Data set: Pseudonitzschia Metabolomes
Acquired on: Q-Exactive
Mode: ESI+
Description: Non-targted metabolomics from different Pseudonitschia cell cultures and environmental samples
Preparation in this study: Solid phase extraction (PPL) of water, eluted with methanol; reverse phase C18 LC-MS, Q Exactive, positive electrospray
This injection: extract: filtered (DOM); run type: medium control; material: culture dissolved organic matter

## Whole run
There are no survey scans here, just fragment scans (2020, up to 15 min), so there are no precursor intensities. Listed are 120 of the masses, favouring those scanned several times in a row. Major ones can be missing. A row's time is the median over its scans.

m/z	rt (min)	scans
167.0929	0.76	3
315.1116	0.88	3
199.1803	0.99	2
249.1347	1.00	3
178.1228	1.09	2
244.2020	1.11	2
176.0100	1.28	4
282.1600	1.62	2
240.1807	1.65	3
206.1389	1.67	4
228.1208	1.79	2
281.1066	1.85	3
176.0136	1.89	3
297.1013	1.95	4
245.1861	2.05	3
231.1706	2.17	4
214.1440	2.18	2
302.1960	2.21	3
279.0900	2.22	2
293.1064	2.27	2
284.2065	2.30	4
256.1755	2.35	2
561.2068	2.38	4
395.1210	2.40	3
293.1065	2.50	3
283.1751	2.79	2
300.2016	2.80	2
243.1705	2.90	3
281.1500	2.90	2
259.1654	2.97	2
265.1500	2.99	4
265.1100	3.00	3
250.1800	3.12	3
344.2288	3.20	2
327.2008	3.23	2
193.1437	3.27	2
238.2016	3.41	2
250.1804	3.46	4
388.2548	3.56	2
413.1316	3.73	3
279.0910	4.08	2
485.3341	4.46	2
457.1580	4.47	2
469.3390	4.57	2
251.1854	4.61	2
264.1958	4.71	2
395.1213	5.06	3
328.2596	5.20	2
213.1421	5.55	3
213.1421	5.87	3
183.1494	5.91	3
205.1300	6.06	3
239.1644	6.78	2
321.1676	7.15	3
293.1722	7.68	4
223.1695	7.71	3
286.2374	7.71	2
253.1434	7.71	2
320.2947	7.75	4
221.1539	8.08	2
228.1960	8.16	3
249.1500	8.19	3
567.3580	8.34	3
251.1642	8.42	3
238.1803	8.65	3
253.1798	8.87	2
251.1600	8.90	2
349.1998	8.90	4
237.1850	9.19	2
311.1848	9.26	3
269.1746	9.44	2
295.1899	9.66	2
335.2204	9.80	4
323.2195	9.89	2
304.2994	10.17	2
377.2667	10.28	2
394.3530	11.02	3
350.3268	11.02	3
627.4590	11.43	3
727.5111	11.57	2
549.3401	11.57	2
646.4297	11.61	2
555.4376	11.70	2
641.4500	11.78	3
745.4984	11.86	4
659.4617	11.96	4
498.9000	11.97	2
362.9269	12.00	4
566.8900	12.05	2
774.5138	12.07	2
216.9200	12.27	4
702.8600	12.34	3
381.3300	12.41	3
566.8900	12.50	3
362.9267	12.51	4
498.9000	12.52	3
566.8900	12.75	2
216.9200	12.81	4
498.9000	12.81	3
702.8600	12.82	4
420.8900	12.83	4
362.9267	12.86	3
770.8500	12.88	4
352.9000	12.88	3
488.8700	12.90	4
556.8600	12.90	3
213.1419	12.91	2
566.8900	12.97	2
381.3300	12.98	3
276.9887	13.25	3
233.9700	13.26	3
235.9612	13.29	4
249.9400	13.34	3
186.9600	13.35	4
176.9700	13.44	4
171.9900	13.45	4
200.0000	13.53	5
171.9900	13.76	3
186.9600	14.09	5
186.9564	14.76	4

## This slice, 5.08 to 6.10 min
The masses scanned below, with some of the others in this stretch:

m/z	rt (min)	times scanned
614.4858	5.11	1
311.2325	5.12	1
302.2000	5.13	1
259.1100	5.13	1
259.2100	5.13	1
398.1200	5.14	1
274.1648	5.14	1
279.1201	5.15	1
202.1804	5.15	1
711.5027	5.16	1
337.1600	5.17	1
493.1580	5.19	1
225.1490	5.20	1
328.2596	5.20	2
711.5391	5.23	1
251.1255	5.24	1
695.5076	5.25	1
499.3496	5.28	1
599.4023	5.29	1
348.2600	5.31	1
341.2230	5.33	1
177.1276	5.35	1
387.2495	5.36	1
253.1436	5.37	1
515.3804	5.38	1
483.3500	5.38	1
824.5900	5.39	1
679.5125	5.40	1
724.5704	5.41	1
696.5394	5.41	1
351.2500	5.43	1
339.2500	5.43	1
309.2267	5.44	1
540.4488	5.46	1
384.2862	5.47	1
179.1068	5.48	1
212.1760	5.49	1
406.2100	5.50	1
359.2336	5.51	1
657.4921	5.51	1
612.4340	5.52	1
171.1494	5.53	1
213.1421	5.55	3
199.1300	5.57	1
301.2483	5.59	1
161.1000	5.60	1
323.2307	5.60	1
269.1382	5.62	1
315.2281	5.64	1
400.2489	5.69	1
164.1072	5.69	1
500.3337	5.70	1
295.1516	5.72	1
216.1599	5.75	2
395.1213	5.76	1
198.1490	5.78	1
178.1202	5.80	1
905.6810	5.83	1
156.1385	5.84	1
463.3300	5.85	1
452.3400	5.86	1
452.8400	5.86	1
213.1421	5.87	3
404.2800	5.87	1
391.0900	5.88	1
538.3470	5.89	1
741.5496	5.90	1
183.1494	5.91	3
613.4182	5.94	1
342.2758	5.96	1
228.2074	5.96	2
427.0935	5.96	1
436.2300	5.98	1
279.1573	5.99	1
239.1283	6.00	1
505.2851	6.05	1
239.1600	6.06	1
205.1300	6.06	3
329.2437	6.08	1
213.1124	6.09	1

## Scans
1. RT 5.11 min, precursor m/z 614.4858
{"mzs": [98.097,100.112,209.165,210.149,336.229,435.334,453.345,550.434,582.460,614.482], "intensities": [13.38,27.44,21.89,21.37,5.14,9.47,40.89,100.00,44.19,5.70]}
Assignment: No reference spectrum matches. No confident formula. Precursor loses CH4O to 582.460. Small ions: 100.112 C6H14N+, 98.097 C6H12N+.

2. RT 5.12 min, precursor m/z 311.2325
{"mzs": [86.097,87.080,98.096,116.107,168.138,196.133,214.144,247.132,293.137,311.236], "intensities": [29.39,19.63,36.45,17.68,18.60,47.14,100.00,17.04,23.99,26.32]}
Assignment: Best ion formula, uncertain: C17H31N2O3+. This scan alone may not settle the call.
Peak formulas, by exact mass: 86.097 C5H12N+; 87.080 C5H11O+; 98.096 C6H12N+; 116.107 C6H14NO+; 168.138 C10H18NO+; 196.133 C11H18NO2+; 214.144 C11H20NO3+ (C6H11N lost); 311.236 precursor

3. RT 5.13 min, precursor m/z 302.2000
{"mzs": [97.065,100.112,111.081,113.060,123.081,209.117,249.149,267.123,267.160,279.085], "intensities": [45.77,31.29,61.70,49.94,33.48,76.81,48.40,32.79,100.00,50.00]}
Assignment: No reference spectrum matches. No confident formula. Small ions: 123.081 C8H11O+, 111.081 C7H11O+, 100.112 C6H14N+, 97.065 C6H9O+.

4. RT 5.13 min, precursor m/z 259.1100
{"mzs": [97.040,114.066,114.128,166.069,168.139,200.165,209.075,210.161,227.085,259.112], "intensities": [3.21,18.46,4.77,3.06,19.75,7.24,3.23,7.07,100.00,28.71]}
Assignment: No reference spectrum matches. No confident formula. Small ions: 168.139 C10H18NO+.

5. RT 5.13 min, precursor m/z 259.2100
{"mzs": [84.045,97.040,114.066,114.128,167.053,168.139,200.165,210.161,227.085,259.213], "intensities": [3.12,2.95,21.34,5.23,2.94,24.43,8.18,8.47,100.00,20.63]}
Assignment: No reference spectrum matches. No confident formula.

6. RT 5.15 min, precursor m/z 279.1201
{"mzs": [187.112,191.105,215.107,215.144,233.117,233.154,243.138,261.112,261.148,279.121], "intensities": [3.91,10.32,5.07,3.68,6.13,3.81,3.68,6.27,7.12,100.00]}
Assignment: Ion C13H20NaO5+, likely [M+Na]+ of C13H20O5; structure open. This ion alone may not settle the call.
Peak formulas, by exact mass: 187.112 C13H15O+; 191.105 C10H16NaO2+ (C3H4O3 lost); 279.121 precursor

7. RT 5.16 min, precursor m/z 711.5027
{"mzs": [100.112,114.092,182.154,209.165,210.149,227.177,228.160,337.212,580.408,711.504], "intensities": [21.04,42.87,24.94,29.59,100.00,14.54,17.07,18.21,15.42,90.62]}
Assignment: Ion C36H67N6O8+, likely [M+H]+ of C36H66N6O8; structure open.
Peak formulas, by exact mass: 100.112 C6H14N+; 114.092 C6H12NO+; 182.154 C11H20NO+; 209.165 C12H21N2O+; 210.149 C12H20NO2+; 228.160 C12H22NO3+; 337.212 C18H29N2O4+; 580.408 C30H54N5O6+; 711.504 precursor

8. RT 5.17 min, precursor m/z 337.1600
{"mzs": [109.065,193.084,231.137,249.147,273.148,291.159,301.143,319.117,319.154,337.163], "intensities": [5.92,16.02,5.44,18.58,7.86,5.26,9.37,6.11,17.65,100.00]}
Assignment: Reads as calcium adduct ion (CaC13H31NO4S+). This scan alone may not settle the call.

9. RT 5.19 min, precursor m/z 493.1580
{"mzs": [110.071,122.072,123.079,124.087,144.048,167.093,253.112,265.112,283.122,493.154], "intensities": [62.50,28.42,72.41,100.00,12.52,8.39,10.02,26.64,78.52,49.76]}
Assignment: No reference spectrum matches. Formula candidates: C22H29N4O5S2+, score 0.16. Small ions: 167.093 C7H11N4O+, 124.087 C6H10N3+, 122.072 C6H8N3+, 110.071 C5H8N3+. Often a marker: 110.071 (histidine immonium); isomers are possible.

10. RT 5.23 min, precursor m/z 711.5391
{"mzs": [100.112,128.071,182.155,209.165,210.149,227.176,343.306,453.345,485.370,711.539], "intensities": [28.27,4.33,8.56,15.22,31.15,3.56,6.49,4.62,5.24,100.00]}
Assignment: Ion C37H71N6O7+, likely [M+H]+ of C37H70N6O7; structure open.
Peak formulas, by exact mass: 100.112 C6H14N+; 128.071 C6H10NO2+; 182.155 C11H20NO+; 209.165 C12H21N2O+; 210.149 C12H20NO2+; 227.176 C12H23N2O2+; 453.345 C24H45N4O4+; 485.370 C25H49N4O5+; 711.539 precursor

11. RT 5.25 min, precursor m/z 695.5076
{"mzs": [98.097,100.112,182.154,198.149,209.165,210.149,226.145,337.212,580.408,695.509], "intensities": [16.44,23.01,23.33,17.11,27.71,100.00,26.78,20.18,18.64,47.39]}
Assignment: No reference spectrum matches. No confident formula. Small ions: 100.112 C6H14N+, 98.097 C6H12N+.

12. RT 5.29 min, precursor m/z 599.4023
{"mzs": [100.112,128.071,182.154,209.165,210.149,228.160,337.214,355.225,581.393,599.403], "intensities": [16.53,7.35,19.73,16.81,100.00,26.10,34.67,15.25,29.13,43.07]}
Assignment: [M+H]+ of C30H54N4O8; a weak lead is O=C(O)CCCCCNC(=O)CCCCCNC(=O)CCCCCNC(=O)CCCCCNC(=O)CCCCC(=O)O or something close to it.
Ranked candidates for C30H54N4O8 [M+H]+: O=C(O)CCCCCNC(=O)CCCCCNC(=O)CCCCCNC(=O)CCCCCNC(=O)CCCCC(=O)O (0.13); none of these (0.87)
Peak formulas, by exact mass: 100.112 C6H14N+; 128.071 C6H10NO2+; 182.154 C11H20NO+; 209.165 C12H21N2O+; 210.149 C12H20NO2+; 228.160 C12H22NO3+; 337.214 C18H29N2O4+; 581.393 C30H53N4O7+ (H2O lost); 599.403 precursor

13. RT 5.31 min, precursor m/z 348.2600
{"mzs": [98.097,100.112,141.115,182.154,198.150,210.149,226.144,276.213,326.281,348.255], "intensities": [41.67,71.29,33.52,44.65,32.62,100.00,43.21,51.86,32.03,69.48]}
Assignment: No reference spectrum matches. No confident formula. Small ions: 100.112 C6H14N+, 98.097 C6H12N+.

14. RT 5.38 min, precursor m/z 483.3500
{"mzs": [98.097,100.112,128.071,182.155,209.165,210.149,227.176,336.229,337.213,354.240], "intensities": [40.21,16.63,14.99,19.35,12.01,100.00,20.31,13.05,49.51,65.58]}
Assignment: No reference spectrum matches. No confident formula. Small ions: 128.071 C6H10NO2+, 100.112 C6H14N+, 98.097 C6H12N+.

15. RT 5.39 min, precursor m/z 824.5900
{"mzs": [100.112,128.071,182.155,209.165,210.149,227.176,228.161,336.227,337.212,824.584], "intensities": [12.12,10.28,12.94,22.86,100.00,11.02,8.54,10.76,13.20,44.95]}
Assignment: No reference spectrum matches. No confident formula. Small ions: 128.071 C6H10NO2+, 100.112 C6H14N+.

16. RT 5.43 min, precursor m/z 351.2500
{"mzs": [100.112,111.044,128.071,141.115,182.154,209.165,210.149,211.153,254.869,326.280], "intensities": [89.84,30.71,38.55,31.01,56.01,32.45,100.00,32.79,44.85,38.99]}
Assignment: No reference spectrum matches. No confident formula. Small ions: 128.071 C6H10NO2+, 111.044 C6H7O2+, 100.112 C6H14N+.

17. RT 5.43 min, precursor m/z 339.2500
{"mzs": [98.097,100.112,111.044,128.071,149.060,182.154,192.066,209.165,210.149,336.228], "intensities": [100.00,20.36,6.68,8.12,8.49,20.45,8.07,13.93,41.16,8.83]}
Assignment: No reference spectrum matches. No confident formula. Small ions: 128.071 C6H10NO2+, 111.044 C6H7O2+, 100.112 C6H14N+, 98.097 C6H12N+.

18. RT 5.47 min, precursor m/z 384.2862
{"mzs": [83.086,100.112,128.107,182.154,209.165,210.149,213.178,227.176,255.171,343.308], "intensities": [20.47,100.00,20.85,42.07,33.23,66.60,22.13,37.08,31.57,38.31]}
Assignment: Best ion formula, uncertain: C20H38N3O4+.
Peak formulas, by exact mass: 83.086 C6H11+; 100.112 C6H14N+; 128.107 C7H14NO+; 182.154 C11H20NO+; 209.165 C12H21N2O+; 210.149 C12H20NO2+; 227.176 C12H23N2O2+; 255.171 C13H23N2O3+

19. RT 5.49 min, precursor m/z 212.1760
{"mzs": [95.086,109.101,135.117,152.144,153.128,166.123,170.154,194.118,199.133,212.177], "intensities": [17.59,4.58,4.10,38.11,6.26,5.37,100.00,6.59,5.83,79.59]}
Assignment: Best ion formula, uncertain: C11H22N3O+.
Peak formulas, by exact mass: 95.086 C7H11+; 109.101 C8H13+; 135.117 C10H15+ (CH7N3O lost); 152.144 C10H18N+ (CH4N2O lost); 153.128 C10H17O+ (CH5N3 lost); 166.123 C10H16NO+ (CH6N2 lost); 170.154 C10H20NO+ (CH2N2 lost); 212.177 precursor

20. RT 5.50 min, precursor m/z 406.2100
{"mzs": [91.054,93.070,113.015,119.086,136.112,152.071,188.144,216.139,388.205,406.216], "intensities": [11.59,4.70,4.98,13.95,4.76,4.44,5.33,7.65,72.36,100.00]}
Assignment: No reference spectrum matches. No confident formula. Small ions: 152.071 C8H10NO2+, 136.112 C9H14N+, 119.086 C9H11+, 93.070 C7H9+, 91.054 C7H7+. Often a marker: 91.054 (benzyl or tropylium); isomers are possible.

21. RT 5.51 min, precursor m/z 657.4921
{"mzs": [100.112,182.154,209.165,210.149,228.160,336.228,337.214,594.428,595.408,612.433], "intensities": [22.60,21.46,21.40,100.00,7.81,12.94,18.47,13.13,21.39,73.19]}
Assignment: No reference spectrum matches. No confident formula. Precursor loses C2H7N to 612.433. Small ions: 100.112 C6H14N+.

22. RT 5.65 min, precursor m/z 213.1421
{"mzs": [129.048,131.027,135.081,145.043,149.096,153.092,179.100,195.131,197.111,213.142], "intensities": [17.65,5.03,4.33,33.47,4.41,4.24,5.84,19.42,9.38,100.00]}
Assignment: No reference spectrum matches. No confident formula. Precursor loses H2O to 195.131.

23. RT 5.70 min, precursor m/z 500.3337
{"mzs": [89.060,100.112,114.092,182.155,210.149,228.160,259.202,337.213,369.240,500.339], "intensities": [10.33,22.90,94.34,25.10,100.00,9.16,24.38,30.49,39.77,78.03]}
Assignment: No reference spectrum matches. Formula candidates: C25H46N3O7+, score 0.54. The first would be C25H45N3O7 as [M+H]+. Under C25H46N3O7+: assigned ions: 369.240 C19H33N2O5+, 337.213 C18H29N2O4+, 259.202 C13H27N2O3+, 228.160 C12H22NO3+, 210.149 C12H20NO2+, 182.155 C11H20NO+, 114.092 C6H12NO+, 100.112 C6H14N+.

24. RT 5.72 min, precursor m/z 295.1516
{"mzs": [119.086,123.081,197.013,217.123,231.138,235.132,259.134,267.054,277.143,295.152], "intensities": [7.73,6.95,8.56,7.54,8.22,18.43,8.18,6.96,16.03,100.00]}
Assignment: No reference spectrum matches. No confident formula. Precursor loses C2H4O2 to 235.132. Small ions: 123.081 C8H11O+, 119.086 C9H11+.

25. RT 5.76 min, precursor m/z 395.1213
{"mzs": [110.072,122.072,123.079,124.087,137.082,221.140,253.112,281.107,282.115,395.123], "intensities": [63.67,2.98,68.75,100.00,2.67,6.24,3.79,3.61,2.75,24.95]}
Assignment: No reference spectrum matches. Formula candidates: C17H23N4O3S2+, score 0.25. Small ions: 124.087 C6H10N3+, 110.072 C5H8N3+. Often a marker: 110.072 (histidine immonium); isomers are possible.

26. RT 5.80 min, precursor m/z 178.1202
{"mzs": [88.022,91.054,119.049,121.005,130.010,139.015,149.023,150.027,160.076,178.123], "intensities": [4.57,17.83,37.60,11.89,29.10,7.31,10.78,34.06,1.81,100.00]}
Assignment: The ion is C11H16NO+.

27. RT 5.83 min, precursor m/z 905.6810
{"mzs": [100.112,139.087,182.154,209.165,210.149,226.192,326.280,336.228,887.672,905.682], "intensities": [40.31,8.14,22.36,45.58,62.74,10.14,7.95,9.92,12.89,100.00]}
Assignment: Ion C48H89N8O8+, likely [M+H]+ of C48H88N8O8; structure open.
Ranked candidates for C48H88N8O8 [M+H]+: O=C1CCCCC(=O)NCCCCCCNC(=O)CCCCC(=O)NCCCCCCNC(=O)CCCCC(=O)NCCCCCCNC(=O)CCCCC(=O)NCCCCCCN1 (0.43); none of these (0.57)
Peak formulas, by exact mass: 100.112 C6H14N+; 139.087 C7H11N2O+; 182.154 C11H20NO+; 209.165 C12H21N2O+; 210.149 C12H20NO2+; 226.192 C12H24N3O+; 326.280 C18H36N3O2+; 336.228 C18H30N3O3+; 887.672 C48H87N8O7+ (H2O lost); 905.682 precursor

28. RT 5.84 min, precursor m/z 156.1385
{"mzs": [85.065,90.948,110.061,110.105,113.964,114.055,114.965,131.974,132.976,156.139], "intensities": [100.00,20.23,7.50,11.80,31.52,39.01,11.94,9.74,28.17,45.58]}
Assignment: Best ion formula, uncertain: C9H18NO+. This scan alone may not settle the call.

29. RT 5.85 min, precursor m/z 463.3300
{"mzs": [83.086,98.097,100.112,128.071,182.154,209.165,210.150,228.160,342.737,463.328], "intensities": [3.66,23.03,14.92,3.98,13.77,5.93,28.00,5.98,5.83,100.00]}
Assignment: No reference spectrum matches. No confident formula. Small ions: 128.071 C6H10NO2+, 100.112 C6H14N+, 98.097 C6H12N+, 83.086 C6H11+.

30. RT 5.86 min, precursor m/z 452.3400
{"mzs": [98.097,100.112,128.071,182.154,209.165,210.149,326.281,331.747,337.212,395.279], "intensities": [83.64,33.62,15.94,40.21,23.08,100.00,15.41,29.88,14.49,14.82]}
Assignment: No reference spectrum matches. Formula candidates: C23H50NO5S+, score 0.08. Small ions: 128.071 C6H10NO2+, 100.112 C6H14N+, 98.097 C6H12N+.

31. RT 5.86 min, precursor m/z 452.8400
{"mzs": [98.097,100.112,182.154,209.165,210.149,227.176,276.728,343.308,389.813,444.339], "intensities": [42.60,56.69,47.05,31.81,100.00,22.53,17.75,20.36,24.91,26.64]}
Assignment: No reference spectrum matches. No confident formula. Small ions: 100.112 C6H14N+, 98.097 C6H12N+.

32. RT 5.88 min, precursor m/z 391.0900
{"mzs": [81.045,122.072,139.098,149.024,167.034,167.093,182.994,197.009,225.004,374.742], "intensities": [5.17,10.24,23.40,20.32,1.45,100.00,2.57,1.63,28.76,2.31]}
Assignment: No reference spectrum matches. Formula candidates: C17H19N4O3S2+, score 0.44. Small ions: 167.093 C7H11N4O+, 139.098 C6H11N4+, 122.072 C6H8N3+, 81.045 C4H5N2+.

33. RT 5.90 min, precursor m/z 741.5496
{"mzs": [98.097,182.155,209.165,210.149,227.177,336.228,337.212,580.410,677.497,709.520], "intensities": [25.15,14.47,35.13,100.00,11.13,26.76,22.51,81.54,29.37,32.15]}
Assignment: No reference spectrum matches. No confident formula. Small ions: 98.097 C6H12N+.

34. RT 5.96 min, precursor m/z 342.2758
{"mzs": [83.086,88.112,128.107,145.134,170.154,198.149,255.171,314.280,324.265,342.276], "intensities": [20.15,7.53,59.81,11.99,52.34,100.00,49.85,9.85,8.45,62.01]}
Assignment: Ion C18H36N3O3+, likely [M+H]+ of C18H35N3O3; structure open.
Peak formulas, by exact mass: 83.086 C6H11+; 88.112 C5H14N+; 128.107 C7H14NO+; 145.134 C7H17N2O+; 170.154 C10H20NO+; 198.149 C11H20NO2+; 255.171 C13H23N2O3+ (C5H13N lost); 314.280 C17H36N3O2+ (CO lost); 324.265 C18H34N3O2+ (H2O lost); 342.276 precursor

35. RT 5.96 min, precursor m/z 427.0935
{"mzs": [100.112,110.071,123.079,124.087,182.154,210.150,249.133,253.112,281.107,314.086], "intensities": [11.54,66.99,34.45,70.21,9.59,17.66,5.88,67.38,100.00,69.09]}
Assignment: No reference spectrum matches. No confident formula. Small ions: 124.087 C6H10N3+, 110.071 C5H8N3+, 100.112 C6H14N+. Often a marker: 110.071 (histidine immonium); isomers are possible.

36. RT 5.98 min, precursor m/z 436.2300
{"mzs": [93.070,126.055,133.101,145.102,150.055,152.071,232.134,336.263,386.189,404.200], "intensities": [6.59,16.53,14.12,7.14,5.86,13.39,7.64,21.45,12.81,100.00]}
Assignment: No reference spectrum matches. No confident formula. Small ions: 152.071 C8H10NO2+, 145.102 C11H13+, 133.101 C10H13+, 126.055 C6H8NO2+, 93.070 C7H9+.

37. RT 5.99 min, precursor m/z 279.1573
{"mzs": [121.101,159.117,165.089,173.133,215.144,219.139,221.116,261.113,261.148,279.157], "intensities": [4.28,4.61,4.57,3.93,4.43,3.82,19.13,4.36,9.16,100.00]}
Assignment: Best ion formula, uncertain: C14H24NaO4+.
Peak formulas, by exact mass: 121.101 C9H13+; 159.117 C12H15+; 165.089 C8H14NaO2+; 173.133 C13H17+; 219.139 C14H19O2+; 221.116 C11H18NaO3+ (C3H6O lost); 279.157 precursor

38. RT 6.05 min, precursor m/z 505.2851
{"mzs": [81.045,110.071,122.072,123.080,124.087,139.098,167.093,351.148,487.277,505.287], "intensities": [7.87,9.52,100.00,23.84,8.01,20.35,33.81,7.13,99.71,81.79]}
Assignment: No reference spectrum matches. No confident formula. Small ions: 167.093 C7H11N4O+, 139.098 C6H11N4+, 124.087 C6H10N3+, 122.072 C6H8N3+, 110.071 C5H8N3+, 81.045 C4H5N2+.

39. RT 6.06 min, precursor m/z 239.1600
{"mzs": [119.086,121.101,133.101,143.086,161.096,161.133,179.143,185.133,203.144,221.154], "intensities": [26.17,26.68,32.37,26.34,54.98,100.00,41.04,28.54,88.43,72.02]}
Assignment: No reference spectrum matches. No confident formula.

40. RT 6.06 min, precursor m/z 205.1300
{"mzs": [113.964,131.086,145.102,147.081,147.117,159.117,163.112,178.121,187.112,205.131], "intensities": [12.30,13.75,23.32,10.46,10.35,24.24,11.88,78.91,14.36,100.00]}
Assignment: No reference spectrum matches. No confident formula.

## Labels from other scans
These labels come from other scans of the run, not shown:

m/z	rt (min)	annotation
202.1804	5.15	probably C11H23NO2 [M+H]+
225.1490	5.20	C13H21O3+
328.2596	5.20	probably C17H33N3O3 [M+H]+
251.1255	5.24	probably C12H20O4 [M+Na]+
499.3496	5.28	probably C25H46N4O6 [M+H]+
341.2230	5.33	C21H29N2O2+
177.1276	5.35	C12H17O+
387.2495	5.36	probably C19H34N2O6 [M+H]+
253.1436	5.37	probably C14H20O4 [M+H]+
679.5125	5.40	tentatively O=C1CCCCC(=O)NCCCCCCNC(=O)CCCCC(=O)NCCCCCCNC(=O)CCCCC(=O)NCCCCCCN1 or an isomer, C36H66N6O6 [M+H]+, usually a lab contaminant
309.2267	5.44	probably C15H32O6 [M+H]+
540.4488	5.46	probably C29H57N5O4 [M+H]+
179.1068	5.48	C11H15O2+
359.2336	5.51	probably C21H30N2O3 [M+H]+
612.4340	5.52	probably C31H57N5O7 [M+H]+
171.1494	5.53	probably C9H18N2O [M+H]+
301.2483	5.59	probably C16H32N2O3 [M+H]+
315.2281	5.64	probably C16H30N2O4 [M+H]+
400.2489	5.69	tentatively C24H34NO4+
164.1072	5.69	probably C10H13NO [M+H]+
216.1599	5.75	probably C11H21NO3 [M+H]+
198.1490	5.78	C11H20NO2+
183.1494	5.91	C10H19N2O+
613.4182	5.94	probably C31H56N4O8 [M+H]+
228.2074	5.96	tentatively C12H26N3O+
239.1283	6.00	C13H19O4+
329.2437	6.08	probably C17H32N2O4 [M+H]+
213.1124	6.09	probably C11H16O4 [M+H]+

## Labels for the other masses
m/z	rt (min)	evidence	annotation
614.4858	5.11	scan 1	unassigned
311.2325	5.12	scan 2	tentatively C17H31N2O3+
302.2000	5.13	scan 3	unassigned
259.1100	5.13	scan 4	unassigned
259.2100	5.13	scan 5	unassigned
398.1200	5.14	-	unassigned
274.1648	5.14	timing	probably [M+NH4]+ of the molecule that gives 279.1201 (C13H20O5)
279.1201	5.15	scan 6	probably C13H20O5 [M+Na]+
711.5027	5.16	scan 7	probably C36H66N6O8 [M+H]+
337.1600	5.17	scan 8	probably a calcium adduct ion
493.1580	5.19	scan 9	unassigned
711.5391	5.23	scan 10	probably C37H70N6O7 [M+H]+
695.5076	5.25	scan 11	unassigned
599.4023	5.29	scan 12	tentatively O=C(O)CCCCCNC(=O)CCCCCNC(=O)CCCCCNC(=O)CCCCCNC(=O)CCCCC(=O)O or an isomer, C30H54N4O8 [M+H]+, usually a lab contaminant
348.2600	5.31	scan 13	unassigned
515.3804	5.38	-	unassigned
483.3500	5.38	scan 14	unassigned
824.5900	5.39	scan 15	unassigned
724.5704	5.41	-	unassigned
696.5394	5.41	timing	probably [M+NH4]+ of the molecule that gives 679.5125 (C36H66N6O6), usually a lab contaminant
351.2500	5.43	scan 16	unassigned
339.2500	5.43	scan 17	unassigned
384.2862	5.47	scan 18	tentatively C20H38N3O4+
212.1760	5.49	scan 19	tentatively C11H22N3O+
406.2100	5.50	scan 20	unassigned
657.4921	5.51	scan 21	unassigned
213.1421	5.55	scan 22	unassigned
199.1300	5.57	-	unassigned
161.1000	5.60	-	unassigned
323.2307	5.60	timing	probably [M+Na]+ of the molecule that gives 301.2483 (C16H32N2O3)
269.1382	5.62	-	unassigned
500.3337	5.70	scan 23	unassigned
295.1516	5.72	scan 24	unassigned
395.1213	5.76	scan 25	unassigned
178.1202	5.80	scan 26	probably C11H16NO+
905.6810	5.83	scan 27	probably C48H88N8O8 [M+H]+
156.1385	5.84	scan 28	tentatively C9H18NO+
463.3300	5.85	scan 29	unassigned
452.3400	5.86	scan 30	unassigned
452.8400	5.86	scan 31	unassigned
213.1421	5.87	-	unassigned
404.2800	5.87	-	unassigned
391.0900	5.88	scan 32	unassigned
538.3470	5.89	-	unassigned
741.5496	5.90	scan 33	unassigned
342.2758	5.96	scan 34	probably C18H35N3O3 [M+H]+
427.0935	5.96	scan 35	unassigned
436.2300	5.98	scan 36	unassigned
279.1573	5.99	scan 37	tentatively C14H24NaO4+
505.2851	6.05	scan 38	unassigned
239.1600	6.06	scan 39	unassigned
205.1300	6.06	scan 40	unassigned

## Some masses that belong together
- At 5.15 min, 2 masses probably come from one molecule, C13H20O5: 279.1201 [M+Na]+ and 274.1648 [M+NH4]+.
- At 5.40 min, 2 masses probably come from one molecule, tentatively O=C1CCCCC(=O)NCCCCCCNC(=O)CCCCC(=O)NCCCCCCNC(=O)CCCCC(=O)NCCCCCCN1 or an isomer (C36H66N6O6), usually a lab contaminant: 679.5125 [M+H]+ and 696.5394 [M+NH4]+.
- At 5.59 min, 2 masses probably come from one molecule, C16H32N2O3: 301.2483 [M+H]+ and 323.2307 [M+Na]+.